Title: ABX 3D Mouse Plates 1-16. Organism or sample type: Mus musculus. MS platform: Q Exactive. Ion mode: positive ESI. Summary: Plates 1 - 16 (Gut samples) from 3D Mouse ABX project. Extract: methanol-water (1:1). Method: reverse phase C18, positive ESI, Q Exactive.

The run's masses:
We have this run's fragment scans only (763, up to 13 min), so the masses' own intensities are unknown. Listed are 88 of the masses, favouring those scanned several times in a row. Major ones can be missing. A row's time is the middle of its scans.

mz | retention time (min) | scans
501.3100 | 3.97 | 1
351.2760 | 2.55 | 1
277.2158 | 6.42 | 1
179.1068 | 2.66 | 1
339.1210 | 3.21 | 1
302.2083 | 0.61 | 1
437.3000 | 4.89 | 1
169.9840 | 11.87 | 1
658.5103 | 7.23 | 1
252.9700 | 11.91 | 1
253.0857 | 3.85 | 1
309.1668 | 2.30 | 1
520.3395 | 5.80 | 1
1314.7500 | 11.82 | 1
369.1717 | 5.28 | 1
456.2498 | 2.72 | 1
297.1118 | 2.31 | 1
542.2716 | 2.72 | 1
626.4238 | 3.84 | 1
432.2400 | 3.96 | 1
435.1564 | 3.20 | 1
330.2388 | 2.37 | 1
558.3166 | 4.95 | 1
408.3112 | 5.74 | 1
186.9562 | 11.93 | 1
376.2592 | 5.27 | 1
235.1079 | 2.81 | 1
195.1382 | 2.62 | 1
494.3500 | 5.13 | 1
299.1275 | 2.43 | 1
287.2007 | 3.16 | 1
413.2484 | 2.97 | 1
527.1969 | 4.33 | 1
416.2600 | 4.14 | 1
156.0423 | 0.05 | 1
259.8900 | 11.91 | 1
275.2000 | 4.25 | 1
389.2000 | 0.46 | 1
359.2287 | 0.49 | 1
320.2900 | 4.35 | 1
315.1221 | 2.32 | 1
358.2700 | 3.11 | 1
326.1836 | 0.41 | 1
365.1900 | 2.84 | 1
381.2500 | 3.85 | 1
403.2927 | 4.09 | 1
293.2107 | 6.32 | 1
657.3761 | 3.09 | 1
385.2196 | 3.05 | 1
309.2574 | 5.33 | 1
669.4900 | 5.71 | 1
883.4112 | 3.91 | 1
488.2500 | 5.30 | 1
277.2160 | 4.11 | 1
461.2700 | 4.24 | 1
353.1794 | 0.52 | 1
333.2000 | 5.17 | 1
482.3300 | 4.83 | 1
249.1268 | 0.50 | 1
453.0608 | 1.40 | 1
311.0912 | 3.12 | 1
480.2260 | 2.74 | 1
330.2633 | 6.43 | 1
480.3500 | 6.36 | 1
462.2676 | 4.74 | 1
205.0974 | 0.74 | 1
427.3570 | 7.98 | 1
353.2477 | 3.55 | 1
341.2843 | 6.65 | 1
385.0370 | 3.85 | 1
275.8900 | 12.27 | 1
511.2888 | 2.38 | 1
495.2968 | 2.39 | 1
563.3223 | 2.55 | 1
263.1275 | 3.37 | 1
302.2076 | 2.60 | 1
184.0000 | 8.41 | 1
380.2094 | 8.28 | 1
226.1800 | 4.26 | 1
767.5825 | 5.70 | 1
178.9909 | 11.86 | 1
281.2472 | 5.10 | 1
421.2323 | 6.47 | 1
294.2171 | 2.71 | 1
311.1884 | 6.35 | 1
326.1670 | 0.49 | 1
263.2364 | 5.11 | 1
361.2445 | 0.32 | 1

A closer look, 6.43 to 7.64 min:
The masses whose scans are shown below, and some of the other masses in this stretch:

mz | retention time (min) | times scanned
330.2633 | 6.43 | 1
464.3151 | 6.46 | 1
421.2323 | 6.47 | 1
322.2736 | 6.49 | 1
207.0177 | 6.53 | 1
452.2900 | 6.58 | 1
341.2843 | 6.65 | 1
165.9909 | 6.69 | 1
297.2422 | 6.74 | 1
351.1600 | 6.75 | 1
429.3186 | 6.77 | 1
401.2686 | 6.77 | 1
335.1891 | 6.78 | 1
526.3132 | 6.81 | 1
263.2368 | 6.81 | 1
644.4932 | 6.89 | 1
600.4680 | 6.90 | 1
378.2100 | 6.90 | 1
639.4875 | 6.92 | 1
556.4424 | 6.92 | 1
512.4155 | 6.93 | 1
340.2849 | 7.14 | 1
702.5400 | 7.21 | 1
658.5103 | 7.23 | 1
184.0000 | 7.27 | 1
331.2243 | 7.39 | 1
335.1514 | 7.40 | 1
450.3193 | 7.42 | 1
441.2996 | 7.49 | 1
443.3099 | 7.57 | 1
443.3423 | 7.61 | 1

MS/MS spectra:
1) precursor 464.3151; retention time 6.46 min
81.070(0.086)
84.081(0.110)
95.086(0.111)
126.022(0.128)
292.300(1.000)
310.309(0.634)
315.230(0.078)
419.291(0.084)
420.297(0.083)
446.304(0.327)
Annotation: Likely the lipid LPE O-18:2 (C23H46NO6P, [M+H]+).
Fragment ions:
446.304: C23H45NO5P+
419.291: C22H44O5P+
292.300: C20H38N+
95.086: C7H11+
84.081: C5H10N+
81.070: C6H9+

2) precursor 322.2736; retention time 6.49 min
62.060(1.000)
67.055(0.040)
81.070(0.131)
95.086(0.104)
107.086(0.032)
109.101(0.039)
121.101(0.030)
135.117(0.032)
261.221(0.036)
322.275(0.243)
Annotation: A weak lead: NAE 18:3, C20H35NO2, [M+H]+.
Fragment ions:
322.275: C20H36NO2+ (precursor)
95.086: C7H11+
81.070: C6H9+
67.055: C5H7+
62.060: C2H8NO+

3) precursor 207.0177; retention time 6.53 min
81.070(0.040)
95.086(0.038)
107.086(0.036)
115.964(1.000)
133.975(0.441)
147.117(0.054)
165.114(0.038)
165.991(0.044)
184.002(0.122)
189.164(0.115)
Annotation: Likely inorganic or metal-containing ion. This scan alone may not settle the call.

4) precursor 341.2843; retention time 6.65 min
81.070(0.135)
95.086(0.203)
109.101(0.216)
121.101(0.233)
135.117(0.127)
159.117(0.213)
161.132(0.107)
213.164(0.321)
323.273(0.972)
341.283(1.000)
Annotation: The ion is C24H37O+. Likely class: Steroids and steroid derivatives.
Fragment ions:
341.283: C24H37O+ (precursor)
323.273: C24H35+
213.164: C16H21+
161.132: C12H17+
159.117: C12H15+
135.117: C10H15+
121.101: C9H13+
109.101: C8H13+
95.086: C7H11+
81.070: C6H9+

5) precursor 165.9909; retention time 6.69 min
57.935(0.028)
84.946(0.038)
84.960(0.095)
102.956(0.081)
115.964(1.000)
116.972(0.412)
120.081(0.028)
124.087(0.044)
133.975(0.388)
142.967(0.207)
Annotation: Likely inorganic or metal-containing ion.

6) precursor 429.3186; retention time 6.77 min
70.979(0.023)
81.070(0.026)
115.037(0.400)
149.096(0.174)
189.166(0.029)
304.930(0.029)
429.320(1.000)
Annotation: Ion C22H46NaO6+, likely [M+Na]+ of C22H46O6; structure open.
Fragment ions:
429.320: C22H46NaO6+ (precursor)
149.096: C10H13O+
115.037: C3H8NaO3+
81.070: C6H9+

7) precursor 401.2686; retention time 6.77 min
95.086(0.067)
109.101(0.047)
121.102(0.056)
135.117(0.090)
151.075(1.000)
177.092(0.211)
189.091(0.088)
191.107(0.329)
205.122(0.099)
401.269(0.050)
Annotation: [M+H]+ of C25H36O4; a weak lead is 11'-carboxy-gamma-tocotrienol, CC(=CCCC1(C)CCc2cc(O)c(C)c(C)c2O1)CCC=C(C)CCC(=O)O or something close to it. Likely class: Prenol lipids.
Ranked candidates for C25H36O4 [M+H]+:
0.49 11'-carboxy-gamma-tocotrienol, CC(=CCCC1(C)CCc2cc(O)c(C)c(C)c2O1)CCC=C(C)CCC(=O)O
0.51 other
Fragment ions:
401.269: C25H37O4+ (precursor)
205.122: C13H17O2+
191.107: C12H15O2+
189.091: C12H13O2+
177.092: C11H13O2+
151.075: C9H11O2+
135.117: C10H15+
121.102: C9H13+
109.101: C8H13+
95.086: C7H11+

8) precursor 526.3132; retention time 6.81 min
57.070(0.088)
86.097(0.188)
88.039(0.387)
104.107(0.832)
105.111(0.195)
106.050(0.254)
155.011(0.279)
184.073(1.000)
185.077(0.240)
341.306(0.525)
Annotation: A weak lead: LPS 18:0, C24H48NO9P, [M+H]+.
Fragment ions:
341.306: C21H41O3+
184.073: C5H15NO4P+
155.011: C3H8O5P+
106.050: C3H8NO3+
104.107: C5H14NO+
88.039: C3H6NO2+
86.097: C5H12N+
57.070: C4H9+

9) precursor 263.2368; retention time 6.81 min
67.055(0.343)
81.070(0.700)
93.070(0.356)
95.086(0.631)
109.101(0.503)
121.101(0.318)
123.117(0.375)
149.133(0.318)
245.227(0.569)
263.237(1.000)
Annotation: The ion is C18H31O+. Likely class: Fatty Acyls.
Fragment ions:
263.237: C18H31O+ (precursor)
245.227: C18H29+
149.133: C11H17+
123.117: C9H15+
121.101: C9H13+
109.101: C8H13+
95.086: C7H11+
93.070: C7H9+
81.070: C6H9+
67.055: C5H7+

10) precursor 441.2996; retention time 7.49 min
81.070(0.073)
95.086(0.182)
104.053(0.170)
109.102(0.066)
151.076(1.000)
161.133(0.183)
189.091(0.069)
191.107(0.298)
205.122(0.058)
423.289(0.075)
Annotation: The ion is C28H41O4+. Likely class: Prenol lipids.
Fragment ions:
423.289: C28H39O3+
205.122: C13H17O2+
191.107: C12H15O2+
189.091: C12H13O2+
161.133: C12H17+
151.076: C9H11O2+
109.102: C8H13+
95.086: C7H11+
81.070: C6H9+

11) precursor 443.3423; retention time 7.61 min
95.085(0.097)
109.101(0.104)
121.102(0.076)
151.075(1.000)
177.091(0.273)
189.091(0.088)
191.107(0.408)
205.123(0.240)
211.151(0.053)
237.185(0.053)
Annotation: By mass alone: 121.102 C9H13+, 109.101 C8H13+, 95.085 C7H11+.

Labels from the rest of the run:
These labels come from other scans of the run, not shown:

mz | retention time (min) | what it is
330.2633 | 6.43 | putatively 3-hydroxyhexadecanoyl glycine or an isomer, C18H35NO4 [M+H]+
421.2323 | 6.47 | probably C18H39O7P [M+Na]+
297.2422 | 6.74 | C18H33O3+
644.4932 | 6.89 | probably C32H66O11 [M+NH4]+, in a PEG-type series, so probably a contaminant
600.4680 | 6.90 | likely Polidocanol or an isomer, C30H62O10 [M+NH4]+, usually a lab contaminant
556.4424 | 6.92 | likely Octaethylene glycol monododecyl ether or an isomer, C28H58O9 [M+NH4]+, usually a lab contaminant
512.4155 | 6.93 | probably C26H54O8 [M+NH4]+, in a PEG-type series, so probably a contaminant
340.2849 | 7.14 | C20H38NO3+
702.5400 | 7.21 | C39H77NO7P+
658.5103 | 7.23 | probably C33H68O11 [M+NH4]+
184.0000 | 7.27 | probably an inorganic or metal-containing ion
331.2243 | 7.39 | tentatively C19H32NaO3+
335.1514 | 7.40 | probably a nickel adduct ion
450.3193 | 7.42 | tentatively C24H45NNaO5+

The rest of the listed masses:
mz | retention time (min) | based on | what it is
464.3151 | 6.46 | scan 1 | likely LPE O-18:2, C23H46NO6P [M+H]+
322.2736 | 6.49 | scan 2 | tentatively NAE 18:3, C20H35NO2 [M+H]+
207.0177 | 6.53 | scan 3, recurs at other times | probably an inorganic or metal-containing ion (perhaps background, or a peak's tail)
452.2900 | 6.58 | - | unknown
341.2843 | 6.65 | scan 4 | C24H37O+
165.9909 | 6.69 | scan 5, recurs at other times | probably an inorganic or metal-containing ion (perhaps background, or a peak's tail)
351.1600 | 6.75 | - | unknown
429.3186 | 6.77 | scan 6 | probably C22H46O6 [M+Na]+
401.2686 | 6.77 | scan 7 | tentatively 11'-carboxy-gamma-tocotrienol or an isomer, C25H36O4 [M+H]+
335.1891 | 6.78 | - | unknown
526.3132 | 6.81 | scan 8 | tentatively LPS 18:0, C24H48NO9P [M+H]+
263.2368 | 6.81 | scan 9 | C18H31O+
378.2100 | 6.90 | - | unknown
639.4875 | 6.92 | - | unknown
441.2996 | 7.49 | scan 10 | C28H41O4+
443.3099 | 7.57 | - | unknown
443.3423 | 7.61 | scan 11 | unknown